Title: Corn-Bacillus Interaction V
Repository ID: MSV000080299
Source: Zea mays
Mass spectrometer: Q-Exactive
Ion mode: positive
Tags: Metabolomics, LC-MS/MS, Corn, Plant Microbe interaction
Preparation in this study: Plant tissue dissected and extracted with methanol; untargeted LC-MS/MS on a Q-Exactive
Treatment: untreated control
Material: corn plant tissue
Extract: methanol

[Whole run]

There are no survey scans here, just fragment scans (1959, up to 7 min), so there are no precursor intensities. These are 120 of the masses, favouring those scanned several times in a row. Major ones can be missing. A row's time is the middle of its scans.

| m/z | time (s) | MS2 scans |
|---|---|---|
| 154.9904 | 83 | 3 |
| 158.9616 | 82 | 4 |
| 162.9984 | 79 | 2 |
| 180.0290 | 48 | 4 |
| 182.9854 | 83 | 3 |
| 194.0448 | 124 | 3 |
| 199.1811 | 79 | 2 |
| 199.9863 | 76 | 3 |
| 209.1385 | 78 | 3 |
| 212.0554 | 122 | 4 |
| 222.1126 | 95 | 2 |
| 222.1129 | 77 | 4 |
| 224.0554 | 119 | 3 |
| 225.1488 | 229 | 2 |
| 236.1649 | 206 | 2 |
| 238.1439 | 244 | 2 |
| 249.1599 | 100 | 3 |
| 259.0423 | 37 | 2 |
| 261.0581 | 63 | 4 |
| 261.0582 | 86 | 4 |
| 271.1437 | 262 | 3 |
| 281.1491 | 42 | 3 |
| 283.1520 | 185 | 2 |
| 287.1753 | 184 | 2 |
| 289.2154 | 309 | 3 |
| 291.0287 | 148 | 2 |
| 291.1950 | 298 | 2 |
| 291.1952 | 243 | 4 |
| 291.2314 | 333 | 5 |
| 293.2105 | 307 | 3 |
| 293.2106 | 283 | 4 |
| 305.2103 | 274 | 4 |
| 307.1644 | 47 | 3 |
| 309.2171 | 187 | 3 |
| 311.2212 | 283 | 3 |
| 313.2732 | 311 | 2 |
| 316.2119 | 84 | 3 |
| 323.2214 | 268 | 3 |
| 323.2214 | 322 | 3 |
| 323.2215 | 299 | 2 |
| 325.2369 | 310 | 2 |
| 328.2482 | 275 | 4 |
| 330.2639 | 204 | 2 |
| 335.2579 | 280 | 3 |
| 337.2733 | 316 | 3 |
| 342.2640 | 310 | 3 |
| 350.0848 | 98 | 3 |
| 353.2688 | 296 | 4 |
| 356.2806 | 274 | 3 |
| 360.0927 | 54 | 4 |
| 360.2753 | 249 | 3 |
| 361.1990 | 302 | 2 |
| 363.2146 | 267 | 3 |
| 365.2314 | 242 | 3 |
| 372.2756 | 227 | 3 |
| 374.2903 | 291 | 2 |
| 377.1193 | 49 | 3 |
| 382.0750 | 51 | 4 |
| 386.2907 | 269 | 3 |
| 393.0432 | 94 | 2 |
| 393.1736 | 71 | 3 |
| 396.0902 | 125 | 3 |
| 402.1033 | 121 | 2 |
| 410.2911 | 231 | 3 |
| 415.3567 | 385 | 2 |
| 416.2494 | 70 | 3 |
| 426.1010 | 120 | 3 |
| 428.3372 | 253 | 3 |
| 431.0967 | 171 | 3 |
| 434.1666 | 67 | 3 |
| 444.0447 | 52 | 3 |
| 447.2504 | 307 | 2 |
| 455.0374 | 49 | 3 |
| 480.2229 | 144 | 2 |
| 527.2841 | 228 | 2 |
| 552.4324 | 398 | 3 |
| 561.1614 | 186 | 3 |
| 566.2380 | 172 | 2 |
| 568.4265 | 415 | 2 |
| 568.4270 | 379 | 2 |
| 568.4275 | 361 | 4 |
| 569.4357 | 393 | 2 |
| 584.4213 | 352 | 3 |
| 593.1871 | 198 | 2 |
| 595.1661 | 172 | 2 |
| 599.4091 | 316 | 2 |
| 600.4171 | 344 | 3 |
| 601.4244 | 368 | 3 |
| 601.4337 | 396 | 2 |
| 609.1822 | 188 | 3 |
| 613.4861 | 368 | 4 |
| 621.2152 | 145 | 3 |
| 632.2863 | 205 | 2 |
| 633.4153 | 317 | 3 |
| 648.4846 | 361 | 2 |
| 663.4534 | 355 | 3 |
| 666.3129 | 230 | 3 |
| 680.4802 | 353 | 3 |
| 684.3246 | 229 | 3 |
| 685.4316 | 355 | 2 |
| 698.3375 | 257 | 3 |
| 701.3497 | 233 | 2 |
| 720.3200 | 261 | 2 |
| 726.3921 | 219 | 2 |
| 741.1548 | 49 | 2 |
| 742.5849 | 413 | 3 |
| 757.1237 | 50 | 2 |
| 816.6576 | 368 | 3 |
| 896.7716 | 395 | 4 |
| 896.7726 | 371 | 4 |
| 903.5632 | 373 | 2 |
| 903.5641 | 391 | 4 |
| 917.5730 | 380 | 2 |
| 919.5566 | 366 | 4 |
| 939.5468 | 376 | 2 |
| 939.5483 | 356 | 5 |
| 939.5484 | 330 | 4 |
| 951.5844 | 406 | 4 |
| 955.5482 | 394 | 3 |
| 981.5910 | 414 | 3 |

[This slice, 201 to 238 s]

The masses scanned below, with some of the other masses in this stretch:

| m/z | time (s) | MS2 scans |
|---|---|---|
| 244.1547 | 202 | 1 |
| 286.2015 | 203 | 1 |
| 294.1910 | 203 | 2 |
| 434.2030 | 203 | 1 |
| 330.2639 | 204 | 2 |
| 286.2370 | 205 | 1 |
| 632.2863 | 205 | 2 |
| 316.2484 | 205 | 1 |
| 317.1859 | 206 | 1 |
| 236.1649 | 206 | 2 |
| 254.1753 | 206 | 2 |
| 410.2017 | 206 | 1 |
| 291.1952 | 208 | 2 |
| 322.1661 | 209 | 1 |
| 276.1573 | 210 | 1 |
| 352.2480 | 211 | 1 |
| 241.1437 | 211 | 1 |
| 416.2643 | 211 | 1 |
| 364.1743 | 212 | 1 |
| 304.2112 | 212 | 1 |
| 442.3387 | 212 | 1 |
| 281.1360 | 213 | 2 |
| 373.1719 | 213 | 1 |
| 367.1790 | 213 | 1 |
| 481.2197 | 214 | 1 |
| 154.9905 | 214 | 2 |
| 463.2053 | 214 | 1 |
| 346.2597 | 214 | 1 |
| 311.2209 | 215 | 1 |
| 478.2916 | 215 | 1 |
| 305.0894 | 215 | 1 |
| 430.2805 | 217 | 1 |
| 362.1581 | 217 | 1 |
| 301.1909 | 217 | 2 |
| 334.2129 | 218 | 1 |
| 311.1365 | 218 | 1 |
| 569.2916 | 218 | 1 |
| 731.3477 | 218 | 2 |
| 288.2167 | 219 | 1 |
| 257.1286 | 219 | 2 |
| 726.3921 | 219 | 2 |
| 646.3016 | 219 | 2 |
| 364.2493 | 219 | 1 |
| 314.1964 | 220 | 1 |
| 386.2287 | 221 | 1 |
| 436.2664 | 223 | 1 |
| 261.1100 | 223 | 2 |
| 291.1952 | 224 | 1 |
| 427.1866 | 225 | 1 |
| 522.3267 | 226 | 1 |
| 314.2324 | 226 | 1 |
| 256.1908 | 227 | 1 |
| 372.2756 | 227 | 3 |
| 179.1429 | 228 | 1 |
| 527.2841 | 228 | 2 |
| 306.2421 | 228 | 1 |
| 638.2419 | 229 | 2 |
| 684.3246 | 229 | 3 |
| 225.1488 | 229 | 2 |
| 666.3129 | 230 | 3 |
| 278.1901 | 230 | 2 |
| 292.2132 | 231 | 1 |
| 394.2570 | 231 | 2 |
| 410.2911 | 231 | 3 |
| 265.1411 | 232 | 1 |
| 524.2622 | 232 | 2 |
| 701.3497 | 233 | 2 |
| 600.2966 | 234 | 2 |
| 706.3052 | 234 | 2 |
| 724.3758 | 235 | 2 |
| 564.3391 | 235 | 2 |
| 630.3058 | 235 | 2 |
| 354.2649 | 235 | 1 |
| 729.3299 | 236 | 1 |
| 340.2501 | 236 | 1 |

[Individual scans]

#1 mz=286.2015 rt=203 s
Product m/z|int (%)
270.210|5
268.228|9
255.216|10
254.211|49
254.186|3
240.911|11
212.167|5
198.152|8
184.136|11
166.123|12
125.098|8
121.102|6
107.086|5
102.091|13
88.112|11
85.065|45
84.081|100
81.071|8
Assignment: The ion is C15H28NO4+.
Assigned peaks:
  166.123 C10H16NO+
  107.086 C8H11+
  102.091 C5H12NO+
  88.112 C5H14N+
  85.065 C5H9O+
  84.081 C5H10N+
  81.071 C6H9+

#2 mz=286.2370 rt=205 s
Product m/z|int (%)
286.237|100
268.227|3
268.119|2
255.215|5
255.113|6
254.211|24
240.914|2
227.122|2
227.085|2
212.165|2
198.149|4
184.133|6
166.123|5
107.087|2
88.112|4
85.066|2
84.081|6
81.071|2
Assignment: The ion is C16H32NO3+. Possibly formed in the source.
Assigned peaks:
  286.237 precursor
  268.227 C16H30NO2+ (loss of H2O)
  254.211 C15H28NO2+ (loss of CH4O)
  212.165 C12H22NO2+ (loss of C4H10O)
  198.149 C11H20NO2+ (loss of C5H12O)
  184.133 C10H18NO2+
  88.112 C5H14N+
  85.066 C5H9O+
  84.081 C5H10N+
  81.071 C6H9+

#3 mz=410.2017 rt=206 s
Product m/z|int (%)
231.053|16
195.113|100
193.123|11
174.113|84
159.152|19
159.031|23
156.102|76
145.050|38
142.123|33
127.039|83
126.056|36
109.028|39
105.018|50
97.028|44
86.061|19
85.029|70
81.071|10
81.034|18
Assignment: The ion is C17H32NO10+.
Assigned peaks:
  193.123 C12H17O2+
  174.113 C8H16NO3+
  159.031 C9H5NO2+•
  156.102 C8H14NO2+
  145.050 C6H9O4+
  127.039 C6H7O3+
  109.028 C6H5O2+
  105.018 C3H5O4+
  97.028 C5H5O2+
  85.029 C4H5O2+
  81.071 C6H9+
  81.034 C5H5O+

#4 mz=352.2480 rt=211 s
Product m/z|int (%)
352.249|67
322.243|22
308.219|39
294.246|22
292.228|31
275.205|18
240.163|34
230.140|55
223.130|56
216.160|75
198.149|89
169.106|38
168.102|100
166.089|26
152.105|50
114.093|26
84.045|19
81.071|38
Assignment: The ion is C20H34NO4+. This scan alone may not settle the call.

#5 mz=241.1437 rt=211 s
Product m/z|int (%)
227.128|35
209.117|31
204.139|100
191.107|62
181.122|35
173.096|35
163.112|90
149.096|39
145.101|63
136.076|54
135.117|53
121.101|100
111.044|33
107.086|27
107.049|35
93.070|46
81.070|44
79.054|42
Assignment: Ion C13H21O4+, likely [M+H]+ of C13H20O4; structure open.
Assigned peaks:
  227.128 C12H19O4+ (loss of CH2)
  209.117 C12H17O3+ (loss of CH4O)
  191.107 C12H15O2+
  181.122 C11H17O2+ (loss of C2H4O2)
  173.096 C12H13O+
  163.112 C11H15O+ (loss of C2H6O3)
  149.096 C10H13O+ (loss of C3H8O3)
  145.101 C11H13+
  135.117 C10H15+
  111.044 C6H7O2+
  107.086 C8H11+
  107.049 C7H7O+
  93.070 C7H9+
  81.070 C6H9+
  79.054 C6H7+

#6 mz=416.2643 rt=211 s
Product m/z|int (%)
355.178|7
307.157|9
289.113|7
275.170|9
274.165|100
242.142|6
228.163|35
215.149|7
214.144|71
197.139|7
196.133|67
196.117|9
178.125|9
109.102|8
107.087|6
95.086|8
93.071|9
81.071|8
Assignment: Best ion formula, uncertain: C21H38NO7+.
Assigned peaks:
  274.165 C13H24NO5+
  214.144 C11H20NO3+
  196.133 C11H18NO2+
  196.117 C7H18NO5+
  109.102 C8H13+
  95.086 C7H11+
  81.071 C6H9+

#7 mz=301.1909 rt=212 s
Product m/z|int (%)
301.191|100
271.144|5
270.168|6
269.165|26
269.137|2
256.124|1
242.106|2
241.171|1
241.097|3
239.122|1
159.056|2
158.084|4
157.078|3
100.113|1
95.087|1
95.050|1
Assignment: Best ion formula, uncertain: C18H25N2O2+.
Assigned peaks:
  301.191 precursor
  271.144 C16H19N2O2+ (loss of C2H6)
  269.165 C17H21N2O+ (loss of CH4O)
  159.056 C9H7N2O+
  158.084 C10H10N2+•

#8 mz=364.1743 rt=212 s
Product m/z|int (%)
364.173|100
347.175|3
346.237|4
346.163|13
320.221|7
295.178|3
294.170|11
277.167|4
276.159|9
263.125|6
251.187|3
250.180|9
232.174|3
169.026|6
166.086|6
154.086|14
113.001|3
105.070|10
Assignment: Ranked ion formulas (unconfirmed): C17H27NNaO6+ 0.16. Losses from the precursor: H2O to 346.163. Small ions: 154.086 C8H12NO2+, 105.070 C8H9+.

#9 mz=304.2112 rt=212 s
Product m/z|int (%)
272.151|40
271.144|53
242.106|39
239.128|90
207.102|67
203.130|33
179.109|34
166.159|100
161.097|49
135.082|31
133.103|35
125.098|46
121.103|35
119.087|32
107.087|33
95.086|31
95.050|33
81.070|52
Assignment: Best ion formula, uncertain: C15H30NO5+. This ion alone may not settle the call.

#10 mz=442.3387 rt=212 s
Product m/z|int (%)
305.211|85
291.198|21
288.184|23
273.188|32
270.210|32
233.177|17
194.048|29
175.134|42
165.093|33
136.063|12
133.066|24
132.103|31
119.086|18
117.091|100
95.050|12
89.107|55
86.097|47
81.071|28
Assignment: Best ion formula, uncertain: C21H48NO8+. This ion alone may not settle the call.

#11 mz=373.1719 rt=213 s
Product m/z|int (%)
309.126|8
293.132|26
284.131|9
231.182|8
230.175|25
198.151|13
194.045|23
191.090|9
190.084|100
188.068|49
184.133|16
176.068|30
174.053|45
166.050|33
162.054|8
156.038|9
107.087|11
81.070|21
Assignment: Small ions: 81.070 C6H9+.

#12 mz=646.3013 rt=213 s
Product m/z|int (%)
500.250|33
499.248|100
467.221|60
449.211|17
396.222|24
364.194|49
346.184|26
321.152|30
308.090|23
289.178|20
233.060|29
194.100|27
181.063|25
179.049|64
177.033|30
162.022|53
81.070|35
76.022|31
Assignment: Small ions: 81.070 C6H9+.

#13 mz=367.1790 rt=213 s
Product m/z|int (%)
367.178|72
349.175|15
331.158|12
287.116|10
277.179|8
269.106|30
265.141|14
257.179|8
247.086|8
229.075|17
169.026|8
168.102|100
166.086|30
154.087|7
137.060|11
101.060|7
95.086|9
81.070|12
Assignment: Losses from the precursor: 2 H2O to 331.158. Small ions: 154.087 C8H12NO2+, 101.060 C5H9O2+, 95.086 C7H11+, 81.070 C6H9+.

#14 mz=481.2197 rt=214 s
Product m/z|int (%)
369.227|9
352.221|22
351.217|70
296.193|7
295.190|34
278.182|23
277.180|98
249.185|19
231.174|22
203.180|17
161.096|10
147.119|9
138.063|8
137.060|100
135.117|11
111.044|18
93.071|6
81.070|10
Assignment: Small ions: 135.117 C10H15+, 111.044 C6H7O2+, 81.070 C6H9+.

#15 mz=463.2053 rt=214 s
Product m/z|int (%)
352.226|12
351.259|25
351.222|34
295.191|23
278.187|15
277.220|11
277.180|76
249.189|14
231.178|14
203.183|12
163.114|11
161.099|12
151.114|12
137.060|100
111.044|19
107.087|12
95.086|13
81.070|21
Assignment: Small ions: 111.044 C6H7O2+, 81.070 C6H9+.

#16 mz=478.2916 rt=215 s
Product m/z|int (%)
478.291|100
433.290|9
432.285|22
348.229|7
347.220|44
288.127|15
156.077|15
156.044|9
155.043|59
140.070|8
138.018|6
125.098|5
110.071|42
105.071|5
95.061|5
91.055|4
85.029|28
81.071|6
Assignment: Losses from the precursor: CH2O2 to 432.285. Small ions: 156.077 C6H10N3O2+, 110.071 C5H8N3+, 85.029 C4H5O2+.

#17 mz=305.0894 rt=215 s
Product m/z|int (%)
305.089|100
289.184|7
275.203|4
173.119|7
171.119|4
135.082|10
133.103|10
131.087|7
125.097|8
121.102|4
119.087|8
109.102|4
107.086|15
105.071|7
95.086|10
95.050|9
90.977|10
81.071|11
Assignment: Best ion formula, uncertain: C16H14N2NaO3+. This scan alone may not settle the call.

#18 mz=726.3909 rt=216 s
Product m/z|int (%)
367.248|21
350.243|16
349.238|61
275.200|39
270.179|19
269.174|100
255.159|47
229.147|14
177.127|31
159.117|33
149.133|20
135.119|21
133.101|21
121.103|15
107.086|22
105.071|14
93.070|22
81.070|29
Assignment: Best ion formula, uncertain: C33H60NO16+.
Assigned peaks:
  367.248 C21H35O5+
  349.238 C21H33O4+
  275.200 C18H27O2+
  269.174 C15H25O4+
  255.159 C14H23O4+
  229.147 C15H19NO+•
  177.127 C12H17O+
  159.117 C12H15+
  149.133 C11H17+
  107.086 C8H11+
  93.070 C7H9+
  81.070 C6H9+

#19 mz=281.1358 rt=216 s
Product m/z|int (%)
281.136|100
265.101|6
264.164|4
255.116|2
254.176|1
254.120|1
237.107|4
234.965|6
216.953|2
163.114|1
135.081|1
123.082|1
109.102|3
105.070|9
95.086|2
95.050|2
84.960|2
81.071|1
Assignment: The ion is C13H22NaO5+. This scan alone may not settle the call.

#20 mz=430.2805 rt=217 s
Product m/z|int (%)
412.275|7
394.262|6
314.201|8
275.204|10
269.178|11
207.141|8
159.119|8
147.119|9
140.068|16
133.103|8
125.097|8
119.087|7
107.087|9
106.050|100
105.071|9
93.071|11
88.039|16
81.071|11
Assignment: Small ions: 106.050 C3H8NO3+, 88.039 C3H6NO2+.

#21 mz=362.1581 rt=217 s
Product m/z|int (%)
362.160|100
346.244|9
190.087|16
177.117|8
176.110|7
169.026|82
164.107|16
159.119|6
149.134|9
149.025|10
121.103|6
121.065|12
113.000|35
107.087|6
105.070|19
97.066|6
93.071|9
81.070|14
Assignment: Small ions: 164.107 C10H14NO+, 121.065 C8H9O+, 105.070 C8H9+, 81.070 C6H9+.

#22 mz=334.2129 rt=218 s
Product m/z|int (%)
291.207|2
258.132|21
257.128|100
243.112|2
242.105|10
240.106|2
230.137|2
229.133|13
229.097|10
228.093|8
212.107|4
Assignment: Best ion formula, uncertain: C18H28N3O3+.
Assigned peaks:
  257.128 C15H17N2O2+
  229.133 C14H17N2O+

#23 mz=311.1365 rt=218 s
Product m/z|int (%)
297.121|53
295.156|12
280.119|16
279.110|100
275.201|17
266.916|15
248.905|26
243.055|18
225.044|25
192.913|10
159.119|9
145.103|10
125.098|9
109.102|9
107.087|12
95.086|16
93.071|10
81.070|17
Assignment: Losses from the precursor: CH4O to 279.110. Small ions: 81.070 C6H9+.

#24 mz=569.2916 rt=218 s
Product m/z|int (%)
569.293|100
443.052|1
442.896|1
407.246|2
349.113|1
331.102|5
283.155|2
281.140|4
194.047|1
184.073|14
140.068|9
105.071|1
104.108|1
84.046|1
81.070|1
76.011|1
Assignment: Small ions: 105.071 C8H9+, 81.070 C6H9+.

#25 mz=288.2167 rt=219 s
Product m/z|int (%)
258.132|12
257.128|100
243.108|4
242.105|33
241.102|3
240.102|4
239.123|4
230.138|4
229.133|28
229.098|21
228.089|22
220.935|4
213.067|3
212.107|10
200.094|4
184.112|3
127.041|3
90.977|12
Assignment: Best ion formula, uncertain: C15H30NO4+. The call may need more than this one scan. Some main peaks are unassigned, so the spectrum may be mixed.

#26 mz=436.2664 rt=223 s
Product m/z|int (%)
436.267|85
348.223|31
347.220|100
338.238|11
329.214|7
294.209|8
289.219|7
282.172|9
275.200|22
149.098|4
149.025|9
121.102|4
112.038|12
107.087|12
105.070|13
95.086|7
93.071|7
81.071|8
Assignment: Ion C22H39NNaO6+, likely [M+Na]+ of C22H39NO6; structure open.
Assigned peaks:
  436.267 precursor
  347.220 C19H32NaO4+ (loss of C3H7NO2)
  275.200 C18H27O2+
  105.070 C8H9+
  95.086 C7H11+
  93.071 C7H9+

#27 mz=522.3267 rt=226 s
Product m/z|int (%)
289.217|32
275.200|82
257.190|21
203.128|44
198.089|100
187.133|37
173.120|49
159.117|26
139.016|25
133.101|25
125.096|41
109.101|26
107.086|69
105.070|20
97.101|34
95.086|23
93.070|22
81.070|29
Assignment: The ion is C25H48NO10+.
Assigned peaks:
  275.200 C18H27O2+
  257.190 C18H25O+
  203.128 C10H19O4+
  198.089 C10H14O4+•
  187.133 C10H19O3+
  173.120 C12H15N+•
  159.117 C12H15+
  125.096 C8H13O+
  109.101 C8H13+
  107.086 C8H11+
  105.070 C8H9+
  97.101 C7H13+
  95.086 C7H11+
  93.070 C7H9+
  81.070 C6H9+

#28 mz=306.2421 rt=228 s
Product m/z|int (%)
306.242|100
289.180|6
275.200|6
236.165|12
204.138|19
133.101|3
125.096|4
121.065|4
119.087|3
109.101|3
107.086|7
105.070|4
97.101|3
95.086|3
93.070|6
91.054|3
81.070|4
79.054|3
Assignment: The ion is C19H32NO2+.
Assigned peaks:
  306.242 precursor
  275.200 C18H27O2+ (loss of CH5N)
  236.165 C14H22NO2+ (loss of C5H10)
  204.138 C13H18NO+
  125.096 C8H13O+
  121.065 C8H9O+
  109.101 C8H13+
  107.086 C8H11+
  105.070 C8H9+
  97.101 C7H13+
  95.086 C7H11+
  93.070 C7H9+
  91.054 C7H7+
  81.070 C6H9+
  79.054 C6H7+

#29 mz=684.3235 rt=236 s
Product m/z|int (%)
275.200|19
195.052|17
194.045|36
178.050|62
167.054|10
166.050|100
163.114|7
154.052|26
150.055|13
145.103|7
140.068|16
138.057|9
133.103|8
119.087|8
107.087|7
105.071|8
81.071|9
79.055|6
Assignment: Formula only (level 4): C36H42FN9O2S, [M+H]+.
Assigned peaks:
  195.052 C10H10FNS+•
  154.052 C5H5FN5+
  145.103 C8H14FO+
  119.087 C6H12FO+
  107.087 C5H12FO+
  105.071 C5H10FO+
  81.071 C6H9+

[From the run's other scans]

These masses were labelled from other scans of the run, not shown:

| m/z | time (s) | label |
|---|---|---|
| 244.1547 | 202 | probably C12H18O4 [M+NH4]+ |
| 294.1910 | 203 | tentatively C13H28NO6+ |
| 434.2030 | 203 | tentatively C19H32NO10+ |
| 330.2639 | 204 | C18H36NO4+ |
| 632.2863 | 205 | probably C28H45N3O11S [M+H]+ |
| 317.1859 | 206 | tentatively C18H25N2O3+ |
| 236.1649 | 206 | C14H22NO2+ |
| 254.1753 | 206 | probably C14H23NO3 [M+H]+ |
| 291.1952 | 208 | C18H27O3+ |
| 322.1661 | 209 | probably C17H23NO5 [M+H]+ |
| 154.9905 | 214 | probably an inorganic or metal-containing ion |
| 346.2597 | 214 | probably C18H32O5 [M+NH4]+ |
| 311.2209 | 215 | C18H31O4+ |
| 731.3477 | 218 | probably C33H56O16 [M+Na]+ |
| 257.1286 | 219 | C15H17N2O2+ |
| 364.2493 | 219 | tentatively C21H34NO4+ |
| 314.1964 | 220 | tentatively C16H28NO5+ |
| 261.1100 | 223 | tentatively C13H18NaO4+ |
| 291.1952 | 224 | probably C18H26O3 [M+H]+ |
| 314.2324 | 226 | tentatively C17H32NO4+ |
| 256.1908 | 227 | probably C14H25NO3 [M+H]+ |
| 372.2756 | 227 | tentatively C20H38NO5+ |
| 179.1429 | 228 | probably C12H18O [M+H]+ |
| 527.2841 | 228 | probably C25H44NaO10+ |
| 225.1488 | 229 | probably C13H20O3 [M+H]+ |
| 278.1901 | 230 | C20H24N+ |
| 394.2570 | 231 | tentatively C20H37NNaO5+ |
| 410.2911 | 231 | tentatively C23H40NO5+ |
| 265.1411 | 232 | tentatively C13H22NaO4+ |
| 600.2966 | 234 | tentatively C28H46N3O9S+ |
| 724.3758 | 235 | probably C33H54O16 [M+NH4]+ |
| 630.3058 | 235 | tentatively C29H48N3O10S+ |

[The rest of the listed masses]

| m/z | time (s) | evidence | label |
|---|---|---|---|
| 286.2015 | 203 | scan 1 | C15H28NO4+ |
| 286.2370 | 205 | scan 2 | probably C16H32NO3+ |
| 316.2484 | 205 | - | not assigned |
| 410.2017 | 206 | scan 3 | C17H32NO10+ |
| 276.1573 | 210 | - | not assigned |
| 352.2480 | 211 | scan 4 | probably C20H34NO4+ |
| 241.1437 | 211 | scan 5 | probably C13H20O4 [M+H]+ |
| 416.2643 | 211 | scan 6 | tentatively C21H38NO7+ |
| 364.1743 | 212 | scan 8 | not assigned |
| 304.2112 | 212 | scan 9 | tentatively C15H30NO5+ |
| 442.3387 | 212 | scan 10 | tentatively C21H48NO8+ |
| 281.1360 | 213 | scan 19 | probably C13H22NaO5+ |
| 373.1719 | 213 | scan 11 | not assigned |
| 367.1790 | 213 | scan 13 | not assigned |
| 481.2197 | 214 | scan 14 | not assigned |
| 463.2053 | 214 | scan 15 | not assigned |
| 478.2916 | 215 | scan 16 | not assigned |
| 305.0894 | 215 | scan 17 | tentatively C16H14N2NaO3+ |
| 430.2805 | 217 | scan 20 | not assigned |
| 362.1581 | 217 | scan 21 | not assigned |
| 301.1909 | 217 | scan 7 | tentatively C18H25N2O2+ |
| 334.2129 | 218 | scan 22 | tentatively C18H28N3O3+ |
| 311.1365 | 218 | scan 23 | not assigned |
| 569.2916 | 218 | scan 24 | not assigned |
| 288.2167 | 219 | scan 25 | tentatively C15H30NO4+ (the spectrum may be mixed) |
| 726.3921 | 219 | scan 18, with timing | probably [M+NH4]+ of the molecule that gives 731.3477 (C33H56O16) |
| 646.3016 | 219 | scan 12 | not assigned |
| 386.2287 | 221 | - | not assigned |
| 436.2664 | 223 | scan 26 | probably C22H39NO6 [M+Na]+ |
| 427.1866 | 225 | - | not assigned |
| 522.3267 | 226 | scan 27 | C25H48NO10+ |
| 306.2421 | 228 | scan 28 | C19H32NO2+ |
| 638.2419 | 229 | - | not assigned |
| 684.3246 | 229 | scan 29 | probably C36H42FN9O2S [M+H]+ |
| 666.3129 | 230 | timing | probably [M+H-H2O]+ of the molecule that gives 684.3246 (C36H42FN9O2S) |
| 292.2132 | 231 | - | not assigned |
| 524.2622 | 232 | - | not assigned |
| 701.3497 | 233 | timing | probably [M+NH4]+ of the molecule that gives 684.3246 (C36H42FN9O2S) |
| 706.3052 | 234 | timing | probably [M+Na]+ of the molecule that gives 684.3246 (C36H42FN9O2S) |
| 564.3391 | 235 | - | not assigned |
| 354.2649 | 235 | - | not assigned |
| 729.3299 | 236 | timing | probably [M+Na]+ of the molecule that gives 724.3758 (C33H54O16) |
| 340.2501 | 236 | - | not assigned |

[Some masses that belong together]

- At 218 s, 2 masses probably come from one molecule, C33H56O16: 731.3477 [M+Na]+ and 726.3921 [M+NH4]+.
- At 229 s, 4 masses probably come from one molecule, C36H42FN9O2S: 684.3246 [M+H]+, 706.3052 [M+Na]+, 701.3497 [M+NH4]+ and 666.3129 [M+H-H2O]+.
- At 235 s, 2 masses probably come from one molecule, C33H54O16: 724.3758 [M+NH4]+ and 729.3299 [M+Na]+.